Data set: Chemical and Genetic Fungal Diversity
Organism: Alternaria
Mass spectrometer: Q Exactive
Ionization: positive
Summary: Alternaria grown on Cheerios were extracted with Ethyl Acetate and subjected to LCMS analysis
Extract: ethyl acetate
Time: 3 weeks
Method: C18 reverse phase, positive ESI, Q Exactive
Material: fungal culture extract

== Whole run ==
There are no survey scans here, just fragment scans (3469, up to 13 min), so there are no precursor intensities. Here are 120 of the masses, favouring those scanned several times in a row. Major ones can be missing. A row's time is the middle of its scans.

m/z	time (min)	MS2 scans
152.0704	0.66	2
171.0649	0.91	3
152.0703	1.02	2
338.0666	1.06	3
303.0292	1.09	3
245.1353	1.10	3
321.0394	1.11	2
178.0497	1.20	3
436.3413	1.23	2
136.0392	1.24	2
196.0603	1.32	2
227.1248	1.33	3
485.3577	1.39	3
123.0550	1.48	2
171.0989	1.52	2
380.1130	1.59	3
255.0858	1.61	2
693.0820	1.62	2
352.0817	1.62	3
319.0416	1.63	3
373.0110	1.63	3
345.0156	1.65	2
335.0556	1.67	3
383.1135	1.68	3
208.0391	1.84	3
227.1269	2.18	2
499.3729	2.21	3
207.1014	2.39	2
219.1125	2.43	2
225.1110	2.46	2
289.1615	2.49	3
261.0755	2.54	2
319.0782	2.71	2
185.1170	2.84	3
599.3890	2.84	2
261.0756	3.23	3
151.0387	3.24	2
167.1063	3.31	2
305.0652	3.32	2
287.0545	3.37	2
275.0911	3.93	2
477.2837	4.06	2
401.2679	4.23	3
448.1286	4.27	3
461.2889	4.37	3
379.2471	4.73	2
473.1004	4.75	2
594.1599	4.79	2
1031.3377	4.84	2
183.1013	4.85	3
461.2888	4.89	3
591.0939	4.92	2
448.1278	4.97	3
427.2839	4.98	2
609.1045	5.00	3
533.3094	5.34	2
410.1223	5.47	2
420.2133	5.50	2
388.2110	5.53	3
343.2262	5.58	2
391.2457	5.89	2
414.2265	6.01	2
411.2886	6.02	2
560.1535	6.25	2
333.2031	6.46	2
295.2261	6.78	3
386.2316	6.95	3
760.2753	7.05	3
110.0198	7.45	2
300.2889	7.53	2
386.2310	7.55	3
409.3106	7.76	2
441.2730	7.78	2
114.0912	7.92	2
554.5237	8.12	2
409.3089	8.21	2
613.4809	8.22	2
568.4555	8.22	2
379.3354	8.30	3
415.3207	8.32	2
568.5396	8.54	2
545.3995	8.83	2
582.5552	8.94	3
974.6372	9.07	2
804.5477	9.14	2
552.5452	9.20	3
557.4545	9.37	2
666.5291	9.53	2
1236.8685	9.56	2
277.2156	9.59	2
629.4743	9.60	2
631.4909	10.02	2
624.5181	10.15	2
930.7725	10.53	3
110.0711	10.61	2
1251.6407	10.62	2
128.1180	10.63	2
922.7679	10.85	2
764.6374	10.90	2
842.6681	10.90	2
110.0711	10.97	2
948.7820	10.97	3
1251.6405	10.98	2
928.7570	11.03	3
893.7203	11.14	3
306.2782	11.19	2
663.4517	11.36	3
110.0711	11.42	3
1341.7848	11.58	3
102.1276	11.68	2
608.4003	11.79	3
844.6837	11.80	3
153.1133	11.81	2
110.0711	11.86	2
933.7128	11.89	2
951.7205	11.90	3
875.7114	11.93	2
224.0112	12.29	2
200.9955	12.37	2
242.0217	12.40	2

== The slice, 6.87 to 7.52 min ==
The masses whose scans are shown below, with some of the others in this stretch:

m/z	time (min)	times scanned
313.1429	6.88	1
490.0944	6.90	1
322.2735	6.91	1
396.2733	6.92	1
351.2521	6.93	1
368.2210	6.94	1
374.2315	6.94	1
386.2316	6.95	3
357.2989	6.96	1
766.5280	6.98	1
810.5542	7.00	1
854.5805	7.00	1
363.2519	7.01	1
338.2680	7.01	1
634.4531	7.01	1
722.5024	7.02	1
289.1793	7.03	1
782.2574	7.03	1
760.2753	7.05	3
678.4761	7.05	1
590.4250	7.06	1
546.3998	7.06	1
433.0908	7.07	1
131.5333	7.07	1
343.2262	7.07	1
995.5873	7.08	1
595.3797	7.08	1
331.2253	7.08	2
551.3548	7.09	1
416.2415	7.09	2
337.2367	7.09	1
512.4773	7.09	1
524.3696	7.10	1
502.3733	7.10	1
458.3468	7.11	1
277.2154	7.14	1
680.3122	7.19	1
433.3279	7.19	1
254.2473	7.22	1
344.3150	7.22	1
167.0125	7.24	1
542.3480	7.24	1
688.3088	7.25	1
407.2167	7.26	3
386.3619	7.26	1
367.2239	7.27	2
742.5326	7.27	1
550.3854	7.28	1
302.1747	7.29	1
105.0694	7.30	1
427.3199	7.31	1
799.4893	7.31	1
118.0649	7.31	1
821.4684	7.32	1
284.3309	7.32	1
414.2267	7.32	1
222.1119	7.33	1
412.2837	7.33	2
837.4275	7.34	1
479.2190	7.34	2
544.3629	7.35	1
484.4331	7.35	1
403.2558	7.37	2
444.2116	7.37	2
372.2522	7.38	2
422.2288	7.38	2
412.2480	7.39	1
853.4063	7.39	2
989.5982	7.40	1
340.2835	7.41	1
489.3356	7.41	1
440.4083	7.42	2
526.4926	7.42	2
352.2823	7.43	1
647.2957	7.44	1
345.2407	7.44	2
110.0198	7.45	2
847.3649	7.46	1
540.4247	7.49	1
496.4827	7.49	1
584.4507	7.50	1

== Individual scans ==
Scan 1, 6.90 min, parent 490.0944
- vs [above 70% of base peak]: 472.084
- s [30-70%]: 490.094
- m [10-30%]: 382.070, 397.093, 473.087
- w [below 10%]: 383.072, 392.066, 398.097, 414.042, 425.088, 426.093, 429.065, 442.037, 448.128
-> Precursor loses H2O to 472.084. Ranked ion formulas (unconfirmed): C26H20NO7S+, score 0.64. Under C26H20NO7S+: peaks explained: 472.084 C26H18NO6S+, 382.070 C23H12NO5+. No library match.

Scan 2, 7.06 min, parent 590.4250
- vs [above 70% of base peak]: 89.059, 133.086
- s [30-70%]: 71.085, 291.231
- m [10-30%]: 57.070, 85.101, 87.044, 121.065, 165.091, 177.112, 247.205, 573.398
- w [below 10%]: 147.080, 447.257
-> [M+NH4]+ of C31H56O9; a weak lead is CCCCCCCCCc1ccc(OCCOCCOCCOCCOCCOCCOCCOCCO)cc1 or something close to it. Likely class: Phenol ethers.
Peak assignments: 573.398 C31H57O9+ (loss of NH3); 447.257 C22H39O9+; 291.231 C19H31O2+; 247.205 C17H27O+; 165.091 C10H13O2+; 147.080 C10H11O+; 121.065 C8H9O+; 87.044 C4H7O2+; 85.101 C6H13+; 71.085 C5H11+; 57.070 C4H9+
Possible structures for C31H56O9 [M+NH4]+ (probability): CCCCCCCCCc1ccc(OCCOCCOCCOCCOCCOCCOCCOCCO)cc1 (0.30); CCCCCCC(C)(C)c1ccc(OCCOCCOCCOCCOCCOCCOCCOCCO)cc1 (0.20); not listed (0.50)

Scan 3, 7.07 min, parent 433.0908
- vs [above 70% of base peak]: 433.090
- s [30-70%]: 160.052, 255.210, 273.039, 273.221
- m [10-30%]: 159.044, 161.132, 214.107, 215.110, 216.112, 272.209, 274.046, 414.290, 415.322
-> Likely formula C24H16O8 ([M+H]+, ion C24H17O8+).

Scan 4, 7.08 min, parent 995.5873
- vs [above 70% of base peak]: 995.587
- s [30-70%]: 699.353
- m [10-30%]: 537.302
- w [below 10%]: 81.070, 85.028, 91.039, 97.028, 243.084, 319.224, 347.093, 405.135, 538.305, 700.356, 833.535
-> Precursor loses C6H10O5 to 833.535. Small ions: 97.028 C5H5O2+, 91.039 C3H7O3+, 85.028 C4H5O2+. No confident formula. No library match.

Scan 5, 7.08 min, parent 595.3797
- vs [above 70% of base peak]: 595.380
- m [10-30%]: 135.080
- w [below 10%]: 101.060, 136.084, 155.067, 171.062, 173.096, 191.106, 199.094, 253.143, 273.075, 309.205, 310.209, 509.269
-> Comes out with scan 2, and together they fit one molecule, C31H56O9, as [M+NH4]+ there and [M+Na]+ here. So this ion is probably C31H56NaO9+.
Peak assignments: 595.380 C31H56NaO9+ precursor; 509.269 C25H42NaO9+ (loss of C6H14); 309.205 C18H29O4+; 253.143 C14H21O4+; 199.094 C8H16NaO4+; 191.106 C12H15O2+; 173.096 C12H13O+; 171.062 C6H12NaO4+; 155.067 C6H12NaO3+; 135.080 C9H11O+; 101.060 C5H9O2+

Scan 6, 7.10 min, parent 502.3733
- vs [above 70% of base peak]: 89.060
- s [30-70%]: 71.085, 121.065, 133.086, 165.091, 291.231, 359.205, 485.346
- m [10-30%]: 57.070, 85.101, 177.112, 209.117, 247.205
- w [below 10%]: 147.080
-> Likely formula C27H48O7 ([M+NH4]+, ion C27H52NO7+). Likely class: Benzene and substituted derivatives.
Peak assignments: 485.346 C27H49O7+ (loss of NH3); 359.205 C18H31O7+; 247.205 C17H27O+; 209.117 C12H17O3+; 165.091 C10H13O2+; 147.080 C10H11O+; 121.065 C8H9O+; 85.101 C6H13+; 71.085 C5H11+; 57.070 C4H9+
Possible structures for C27H48O7 [M+NH4]+ (probability): CCCCCCC(C)(C)c1ccc(OCCOCCOCCOCCOCCOCCO)cc1 (0.21); CCCCCCCCCc1ccc(OCCOCCOCCOCCOCCOCCO)cc1 (0.14); not listed (0.65)

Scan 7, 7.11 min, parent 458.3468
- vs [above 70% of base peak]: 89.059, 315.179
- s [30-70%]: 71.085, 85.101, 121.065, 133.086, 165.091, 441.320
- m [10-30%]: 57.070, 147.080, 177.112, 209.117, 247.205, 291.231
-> Likely formula C25H44O6 ([M+NH4]+, ion C25H48NO6+). Likely class: Benzene and substituted derivatives.
Peak assignments: 441.320 C25H45O6+ (loss of NH3); 315.179 C16H27O6+; 247.205 C17H27O+; 209.117 C12H17O3+; 165.091 C10H13O2+; 147.080 C10H11O+; 121.065 C8H9O+; 85.101 C6H13+; 71.085 C5H11+; 57.070 C4H9+
Possible structures for C25H44O6 [M+NH4]+ (probability): CCCCCCC(C)(C)c1ccc(OCCOCCOCCOCCOCCO)cc1 (0.28); CCCCCCCCCc1ccc(OCCOCCOCCOCCOCCO)cc1 (0.14); not listed (0.58)

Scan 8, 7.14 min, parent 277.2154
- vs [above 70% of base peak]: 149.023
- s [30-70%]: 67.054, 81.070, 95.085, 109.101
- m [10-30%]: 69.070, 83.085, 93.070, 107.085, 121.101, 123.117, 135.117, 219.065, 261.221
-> The ion is C18H29O2+. Likely class: Fatty Acyls.
Peak assignments: 135.117 C10H15+; 123.117 C9H15+; 121.101 C9H13+; 109.101 C8H13+; 107.085 C8H11+; 95.085 C7H11+; 93.070 C7H9+; 83.085 C6H11+; 81.070 C6H9+; 69.070 C5H9+; 67.054 C5H7+

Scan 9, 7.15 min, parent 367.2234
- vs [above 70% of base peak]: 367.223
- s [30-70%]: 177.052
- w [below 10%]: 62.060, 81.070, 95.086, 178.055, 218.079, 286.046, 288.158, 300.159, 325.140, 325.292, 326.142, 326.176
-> Ion formula probably C22H32NaO3+. Likely class: Prenol lipids.
Peak assignments: 367.223 C22H32NaO3+ precursor; 177.052 C8H10NaO3+; 81.070 C6H9+
Possible structures for C22H32O3 [M+Na]+ (probability): Tricycloalternarene 4a, COC1CCC(=O)C2=C1OC1(C)CC=C(C(C)CCC=C(C)C)C1C2 (0.19); Tricycloalternarene 4b, COC1CCC2=C(CC3C(C(C)CCC=C(C)C)=CCC3(C)O2)C1=O (0.16); not listed (0.65)

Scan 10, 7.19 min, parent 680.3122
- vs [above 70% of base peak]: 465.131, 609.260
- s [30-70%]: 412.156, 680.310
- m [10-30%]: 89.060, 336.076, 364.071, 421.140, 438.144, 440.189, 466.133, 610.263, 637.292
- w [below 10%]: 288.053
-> Small ions: 89.060 C4H9O2+. No confident formula. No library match.

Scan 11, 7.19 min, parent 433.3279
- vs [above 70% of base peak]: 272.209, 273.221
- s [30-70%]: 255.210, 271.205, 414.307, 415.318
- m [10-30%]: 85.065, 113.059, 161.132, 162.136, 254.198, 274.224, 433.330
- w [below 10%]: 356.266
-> [M+H]+ of C27H44O4; a weak lead is Barbourgenin, CC1C2C(CC3C4CCC5CC(O)CCC5(C)C4CCC32C)OC12CCC(CO)CO2 or something close to it.
Peak assignments: 433.330 C27H45O4+ precursor; 273.221 C19H29O+; 271.205 C19H27O+; 255.210 C19H27+; 161.132 C12H17+; 113.059 C6H9O2+; 85.065 C5H9O+

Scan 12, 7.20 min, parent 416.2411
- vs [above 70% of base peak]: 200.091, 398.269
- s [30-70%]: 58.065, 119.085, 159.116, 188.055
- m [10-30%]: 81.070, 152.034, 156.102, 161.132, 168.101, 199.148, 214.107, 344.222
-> Likely formula C24H33NO5 ([M+H]+, ion C24H34NO5+).
Peak assignments: 344.222 C21H30NO3+ (loss of C3H4O2); 214.107 C10H16NO4+; 200.091 C9H14NO4+; 199.148 C15H19+; 188.055 C7H10NO5+; 168.101 C9H14NO2+; 161.132 C12H17+; 159.116 C12H15+; 156.102 C8H14NO2+; 152.034 C7H6NO3+; 119.085 C9H11+; 81.070 C6H9+; 58.065 C3H8N+

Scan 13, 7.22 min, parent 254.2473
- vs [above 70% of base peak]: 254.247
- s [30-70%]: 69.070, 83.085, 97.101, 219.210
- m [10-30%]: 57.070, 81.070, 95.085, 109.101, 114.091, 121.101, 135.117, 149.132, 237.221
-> Likely formula C16H31NO ([M+H]+, ion C16H32NO+). Likely class: Fatty Acyls.
Peak assignments: 254.247 C16H32NO+ precursor; 237.221 C16H29O+ (loss of NH3); 219.210 C16H27+ (loss of H2O + NH3); 135.117 C10H15+; 121.101 C9H13+; 114.091 C6H12NO+; 109.101 C8H13+; 97.101 C7H13+; 95.085 C7H11+; 83.085 C6H11+; 81.070 C6H9+; 69.070 C5H9+; 57.070 C4H9+

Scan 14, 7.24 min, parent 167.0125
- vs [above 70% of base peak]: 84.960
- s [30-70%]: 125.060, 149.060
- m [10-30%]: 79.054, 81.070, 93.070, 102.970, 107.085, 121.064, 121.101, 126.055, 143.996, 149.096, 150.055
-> Likely calcium adduct ion: CaC5H7N2O2+. This scan alone may not settle the call.

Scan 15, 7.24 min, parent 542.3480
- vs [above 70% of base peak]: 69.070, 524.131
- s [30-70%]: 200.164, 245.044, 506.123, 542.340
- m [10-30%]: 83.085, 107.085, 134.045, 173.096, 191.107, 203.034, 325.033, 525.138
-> Small ions: 107.085 C8H11+, 83.085 C6H11+, 69.070 C5H9+. No confident formula. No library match.

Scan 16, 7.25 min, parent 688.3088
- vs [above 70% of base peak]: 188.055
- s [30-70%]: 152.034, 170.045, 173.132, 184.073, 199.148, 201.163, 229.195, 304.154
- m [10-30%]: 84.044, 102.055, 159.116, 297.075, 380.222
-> Small ions: 173.132 C13H17+, 170.045 C7H8NO4+, 159.116 C12H15+, 102.055 C4H8NO2+, 84.044 C4H6NO+. Possible markers: 84.044 (glutamate or glutamine fragment). Ranked ion formulas (unconfirmed): C32H51NO13P+, score 0.18; C39H46NO10+, score 0.09. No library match.

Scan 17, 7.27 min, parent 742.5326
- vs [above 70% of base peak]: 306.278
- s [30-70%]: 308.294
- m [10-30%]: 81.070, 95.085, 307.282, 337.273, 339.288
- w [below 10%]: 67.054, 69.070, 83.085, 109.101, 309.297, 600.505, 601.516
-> [M+H]+ of C41H76NO8P; a weak lead is LNAPE 18:1/N-18:2, CCCCCC=CCC=CCCCCCCCC(=O)NCCOP(=O)(O)OCC(O)COC(=O)CCCCCCCC=CCCCCCCCC or something close to it. Likely class: Glycerophospholipids.
Peak assignments: 601.516 C39H69O4+; 339.288 C21H39O3+; 337.273 C21H37O3+; 308.294 C20H38NO+; 306.278 C20H36NO+; 109.101 C8H13+; 95.085 C7H11+; 83.085 C6H11+; 81.070 C6H9+; 69.070 C5H9+; 67.054 C5H7+

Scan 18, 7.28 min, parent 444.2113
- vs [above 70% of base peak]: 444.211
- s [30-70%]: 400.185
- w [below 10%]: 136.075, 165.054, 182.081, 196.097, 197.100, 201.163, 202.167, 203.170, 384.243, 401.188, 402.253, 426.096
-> Small ions: 136.075 C8H10NO+. Ranked ion formulas (unconfirmed): C23H30N3O6+, score 0.15. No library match.

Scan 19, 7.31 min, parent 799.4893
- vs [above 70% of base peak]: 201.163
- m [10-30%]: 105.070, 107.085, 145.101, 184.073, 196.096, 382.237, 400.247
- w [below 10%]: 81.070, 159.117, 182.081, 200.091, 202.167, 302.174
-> Ion formula probably C48H67N2O8+.
Peak assignments: 400.247 C24H34NO4+; 382.237 C24H32NO3+; 302.174 C18H24NO3+; 201.163 C15H21+; 200.091 C9H14NO4+; 196.096 C10H14NO3+; 182.081 C9H12NO3+; 159.117 C12H15+; 145.101 C11H13+; 107.085 C8H11+; 105.070 C8H9+; 81.070 C6H9+

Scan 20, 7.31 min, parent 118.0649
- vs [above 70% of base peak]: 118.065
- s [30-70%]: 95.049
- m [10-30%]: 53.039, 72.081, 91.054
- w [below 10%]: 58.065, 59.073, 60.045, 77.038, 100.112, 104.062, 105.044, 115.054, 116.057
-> The ion is C8H8N+. This scan alone may not settle the call.

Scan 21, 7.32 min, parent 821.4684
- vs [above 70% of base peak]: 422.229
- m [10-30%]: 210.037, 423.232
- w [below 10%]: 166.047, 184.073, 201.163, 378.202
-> Likely formula C24H33NO4 ([2M+Na]+, ion C48H66N2NaO8+). Another ion of the same compound would help confirm this.
Peak assignments: 422.229 C24H33NNaO4+; 210.037 C7H9NNaO5+

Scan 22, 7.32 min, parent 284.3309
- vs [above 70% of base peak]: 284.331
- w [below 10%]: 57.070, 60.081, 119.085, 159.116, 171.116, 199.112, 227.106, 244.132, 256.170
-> [M]+ of C19H42N; probably cetrimonium, CCCCCCCCCCCCCCCC[N+](C)(C)C or a near isomer.

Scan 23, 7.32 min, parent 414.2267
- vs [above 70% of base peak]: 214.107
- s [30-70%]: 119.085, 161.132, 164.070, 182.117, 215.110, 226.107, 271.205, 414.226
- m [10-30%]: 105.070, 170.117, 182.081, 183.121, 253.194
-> The ion is C24H32NO5+. This scan alone may not settle the call.
Peak assignments: 414.226 C24H32NO5+ precursor; 271.205 C19H27O+; 253.194 C19H25+; 226.107 C11H16NO4+; 214.107 C10H16NO4+; 182.117 C10H16NO2+; 182.081 C9H12NO3+; 170.117 C9H16NO2+; 164.070 C9H10NO2+; 161.132 C12H17+; 119.085 C9H11+; 105.070 C8H9+

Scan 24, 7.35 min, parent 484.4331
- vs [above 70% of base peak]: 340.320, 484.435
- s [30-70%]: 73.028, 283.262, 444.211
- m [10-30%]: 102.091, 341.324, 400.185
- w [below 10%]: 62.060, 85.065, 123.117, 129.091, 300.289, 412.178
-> Ion formula probably C29H58NO4+.
Peak assignments: 484.435 C29H58NO4+ precursor; 340.320 C21H42NO2+; 300.289 C18H38NO2+; 283.262 C18H35O2+; 129.091 C7H13O2+; 123.117 C9H15+; 102.091 C5H12NO+; 85.065 C5H9O+; 73.028 C3H5O2+; 62.060 C2H8NO+

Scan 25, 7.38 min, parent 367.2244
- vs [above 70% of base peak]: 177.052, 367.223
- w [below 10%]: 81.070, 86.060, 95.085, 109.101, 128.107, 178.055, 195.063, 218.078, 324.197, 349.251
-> Ion formula probably C22H32NaO3+. Likely class: Prenol lipids.
Peak assignments: 367.223 C22H32NaO3+ precursor; 177.052 C8H10NaO3+
Possible structures for C22H32O3 [M+Na]+ (probability): Tricycloalternarene 4a, COC1CCC(=O)C2=C1OC1(C)CC=C(C(C)CCC=C(C)C)C1C2 (0.19); Tricycloalternarene 4b, COC1CCC2=C(CC3C(C(C)CCC=C(C)C)=CCC3(C)O2)C1=O (0.16); not listed (0.65)

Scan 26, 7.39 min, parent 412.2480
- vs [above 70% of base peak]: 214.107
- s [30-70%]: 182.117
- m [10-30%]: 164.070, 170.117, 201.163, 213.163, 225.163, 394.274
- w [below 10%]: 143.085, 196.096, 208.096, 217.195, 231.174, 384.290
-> Ion formula probably C25H34NO4+.
Peak assignments: 231.174 C16H23O+; 225.163 C17H21+; 217.195 C16H25+; 214.107 C10H16NO4+; 213.163 C16H21+; 208.096 C11H14NO3+; 201.163 C15H21+; 196.096 C10H14NO3+; 182.117 C10H16NO2+; 170.117 C9H16NO2+; 164.070 C9H10NO2+; 143.085 C11H11+

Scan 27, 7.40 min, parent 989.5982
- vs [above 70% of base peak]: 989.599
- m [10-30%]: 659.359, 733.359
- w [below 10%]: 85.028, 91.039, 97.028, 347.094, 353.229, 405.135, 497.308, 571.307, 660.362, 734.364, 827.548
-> Precursor loses C6H10O5 to 827.548. Small ions: 97.028 C5H5O2+, 91.039 C3H7O3+, 85.028 C4H5O2+. No confident formula. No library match.

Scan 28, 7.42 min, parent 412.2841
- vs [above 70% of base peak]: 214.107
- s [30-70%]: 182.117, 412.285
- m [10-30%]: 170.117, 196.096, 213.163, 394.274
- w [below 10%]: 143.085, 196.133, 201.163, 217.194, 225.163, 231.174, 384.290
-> The ion is C26H38NO3+. Likely class: Prenol lipids.
Peak assignments: 412.285 C26H38NO3+ precursor; 394.274 C26H36NO2+ (loss of H2O); 384.290 C25H38NO2+ (loss of CO); 231.174 C16H23O+; 225.163 C17H21+; 217.194 C16H25+; 213.163 C16H21+; 201.163 C15H21+; 196.133 C11H18NO2+; 196.096 C10H14NO3+; 182.117 C10H16NO2+; 170.117 C9H16NO2+; 143.085 C11H11+

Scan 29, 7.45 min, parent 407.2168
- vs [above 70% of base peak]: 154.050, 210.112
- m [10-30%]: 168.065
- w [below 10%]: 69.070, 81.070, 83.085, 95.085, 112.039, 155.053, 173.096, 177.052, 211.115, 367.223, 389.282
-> Small ions: 168.065 C8H10NO3+, 154.050 C7H8NO3+. Ranked ion formulas (unconfirmed): C21H31N2O6+, score 0.37. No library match.

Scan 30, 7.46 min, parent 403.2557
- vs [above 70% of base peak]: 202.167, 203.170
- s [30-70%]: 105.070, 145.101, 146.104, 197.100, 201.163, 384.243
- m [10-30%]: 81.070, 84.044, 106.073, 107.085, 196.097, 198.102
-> Small ions: 145.101 C11H13+, 107.085 C8H11+, 105.070 C8H9+, 84.044 C4H6NO+, 81.070 C6H9+. Possible markers: 84.044 (glutamate or glutamine fragment). No confident formula. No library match.

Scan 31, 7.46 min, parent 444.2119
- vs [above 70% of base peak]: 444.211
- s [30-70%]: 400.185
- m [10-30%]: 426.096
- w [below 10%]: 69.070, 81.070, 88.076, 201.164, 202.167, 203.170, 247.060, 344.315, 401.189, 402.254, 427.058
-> Elutes with scan 21, and the two masses fit one molecule, C24H33NO4, as [2M+Na]+ there and [M+2Na-H]+ here. From this scan alone: Small ions: 88.076 C4H10NO+, 81.070 C6H9+, 69.070 C5H9+. No confident formula. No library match.

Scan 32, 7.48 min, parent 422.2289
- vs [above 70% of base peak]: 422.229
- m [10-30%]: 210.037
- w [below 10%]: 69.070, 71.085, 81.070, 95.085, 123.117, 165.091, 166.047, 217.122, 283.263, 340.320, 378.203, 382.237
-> Appears at about the same time as scan 21, and the two masses fit one molecule, C24H33NO4, as [2M+Na]+ there and [M+Na]+ here. That would make the ion C24H33NNaO4+.
Peak assignments: 422.229 C24H33NNaO4+ precursor; 382.237 C24H32NO3+ (loss of HNaO); 378.203 C22H29NNaO3+ (loss of C2H4O); 217.122 C14H17O2+; 166.047 C6H9NNaO3+; 165.091 C10H13O2+; 123.117 C9H15+; 95.085 C7H11+; 81.070 C6H9+; 71.085 C5H11+; 69.070 C5H9+

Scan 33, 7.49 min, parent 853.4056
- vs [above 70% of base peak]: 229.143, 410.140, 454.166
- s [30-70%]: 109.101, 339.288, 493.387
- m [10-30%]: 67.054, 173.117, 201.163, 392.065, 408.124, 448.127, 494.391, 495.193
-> Small ions: 173.117 C9H17O3+, 109.101 C8H13+, 67.054 C5H7+. No confident formula. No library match.

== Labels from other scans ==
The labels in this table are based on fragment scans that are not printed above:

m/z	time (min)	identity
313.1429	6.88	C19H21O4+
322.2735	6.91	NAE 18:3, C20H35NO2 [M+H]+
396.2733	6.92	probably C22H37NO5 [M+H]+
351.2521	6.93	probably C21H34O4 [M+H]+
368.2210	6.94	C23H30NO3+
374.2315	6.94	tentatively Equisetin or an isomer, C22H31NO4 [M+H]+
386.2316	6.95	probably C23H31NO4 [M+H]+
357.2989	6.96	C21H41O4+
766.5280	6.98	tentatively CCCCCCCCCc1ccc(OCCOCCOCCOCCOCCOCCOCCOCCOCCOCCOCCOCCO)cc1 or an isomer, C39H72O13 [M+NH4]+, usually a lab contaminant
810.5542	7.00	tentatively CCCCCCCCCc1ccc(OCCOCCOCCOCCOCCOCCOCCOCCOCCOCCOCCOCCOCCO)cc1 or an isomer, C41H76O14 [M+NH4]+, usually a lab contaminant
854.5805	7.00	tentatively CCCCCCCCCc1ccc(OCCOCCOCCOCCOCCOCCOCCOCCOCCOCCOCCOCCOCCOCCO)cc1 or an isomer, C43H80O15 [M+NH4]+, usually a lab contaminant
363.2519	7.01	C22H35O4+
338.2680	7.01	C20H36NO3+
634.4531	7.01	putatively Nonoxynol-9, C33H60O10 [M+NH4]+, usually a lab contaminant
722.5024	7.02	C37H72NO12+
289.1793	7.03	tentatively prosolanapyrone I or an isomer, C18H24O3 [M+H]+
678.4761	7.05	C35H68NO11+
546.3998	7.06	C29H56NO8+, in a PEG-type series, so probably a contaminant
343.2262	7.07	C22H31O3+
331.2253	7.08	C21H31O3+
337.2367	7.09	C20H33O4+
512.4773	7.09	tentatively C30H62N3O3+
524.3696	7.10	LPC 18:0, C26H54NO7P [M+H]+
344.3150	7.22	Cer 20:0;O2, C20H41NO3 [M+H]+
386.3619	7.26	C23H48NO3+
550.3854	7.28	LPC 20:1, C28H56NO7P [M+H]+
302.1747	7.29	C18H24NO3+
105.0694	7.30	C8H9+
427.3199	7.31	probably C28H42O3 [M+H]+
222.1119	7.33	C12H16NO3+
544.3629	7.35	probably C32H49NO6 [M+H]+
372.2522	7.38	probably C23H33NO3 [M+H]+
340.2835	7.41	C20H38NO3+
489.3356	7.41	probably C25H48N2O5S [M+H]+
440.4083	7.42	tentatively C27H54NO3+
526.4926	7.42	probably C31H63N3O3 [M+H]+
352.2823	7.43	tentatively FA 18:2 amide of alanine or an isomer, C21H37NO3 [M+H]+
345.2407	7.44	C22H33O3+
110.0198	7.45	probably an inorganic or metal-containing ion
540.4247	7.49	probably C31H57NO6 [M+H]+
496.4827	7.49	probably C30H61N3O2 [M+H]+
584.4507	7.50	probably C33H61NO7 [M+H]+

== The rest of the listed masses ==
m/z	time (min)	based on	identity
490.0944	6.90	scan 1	unknown
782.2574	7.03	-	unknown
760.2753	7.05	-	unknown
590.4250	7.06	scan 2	tentatively CCCCCCCCCc1ccc(OCCOCCOCCOCCOCCOCCOCCOCCO)cc1 or an isomer, C31H56O9 [M+NH4]+, usually a lab contaminant
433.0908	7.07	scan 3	probably C24H16O8 [M+H]+
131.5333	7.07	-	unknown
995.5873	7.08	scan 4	unknown
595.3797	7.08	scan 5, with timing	probably [M+Na]+ of the molecule that gives 590.4250 (tentatively CCCCCCCCCc1ccc(OCCOCCOCCOCCOCCOCCOCCOCCO)cc1 or an isomer), usually a lab contaminant
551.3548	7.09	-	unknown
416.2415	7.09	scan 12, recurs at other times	probably C24H33NO5 [M+H]+ (perhaps background, or a peak's tail)
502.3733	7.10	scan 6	probably C27H48O7 [M+NH4]+, in a PEG-type series, so probably a contaminant
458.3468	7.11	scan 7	probably C25H44O6 [M+NH4]+, in a PEG-type series, so probably a contaminant
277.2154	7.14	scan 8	C18H29O2+
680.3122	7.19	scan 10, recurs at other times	unknown (perhaps background, or a peak's tail)
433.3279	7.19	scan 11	tentatively Barbourgenin or an isomer, C27H44O4 [M+H]+
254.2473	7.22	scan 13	probably C16H31NO [M+H]+
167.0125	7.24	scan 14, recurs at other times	probably a calcium adduct ion (perhaps background, or a peak's tail)
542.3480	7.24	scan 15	unknown
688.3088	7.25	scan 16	unknown
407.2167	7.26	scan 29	unknown
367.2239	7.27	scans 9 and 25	tentatively C22H32NaO3+
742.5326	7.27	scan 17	tentatively LNAPE 18:1/N-18:2 or an isomer, C41H76NO8P [M+H]+
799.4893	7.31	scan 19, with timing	probably [2M+H]+ of the molecule that gives 821.4684 (C24H33NO4)
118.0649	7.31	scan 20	probably C8H8N+
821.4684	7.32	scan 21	probably C24H33NO4 [2M+Na]+
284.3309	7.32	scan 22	likely cetrimonium or an isomer, C19H42N [M]+, usually a lab contaminant
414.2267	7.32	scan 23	probably C24H32NO5+
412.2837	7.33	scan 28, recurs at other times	C26H38NO3+ (perhaps background, or a peak's tail)
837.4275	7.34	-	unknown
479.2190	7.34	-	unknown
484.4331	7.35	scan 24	tentatively C29H58NO4+
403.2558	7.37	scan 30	unknown
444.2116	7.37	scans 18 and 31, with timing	probably [M+2Na-H]+ of the molecule that gives 821.4684 (C24H33NO4)
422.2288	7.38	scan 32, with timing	probably [M+Na]+ of the molecule that gives 821.4684 (C24H33NO4)
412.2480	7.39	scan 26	tentatively C25H34NO4+
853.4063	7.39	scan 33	unknown
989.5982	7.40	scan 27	unknown
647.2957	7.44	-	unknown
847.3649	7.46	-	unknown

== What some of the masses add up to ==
- At 7.06 min, 2 masses probably come from one molecule, tentatively CCCCCCCCCc1ccc(OCCOCCOCCOCCOCCOCCOCCOCCO)cc1 or an isomer (C31H56O9), usually a lab contaminant: 590.4250 [M+NH4]+ and 595.3797 [M+Na]+.
- At 7.32 min, 4 masses probably come from one molecule, C24H33NO4: 821.4684 [2M+Na]+, 422.2288 [M+Na]+, 444.2116 [M+2Na-H]+ and 799.4893 [2M+H]+.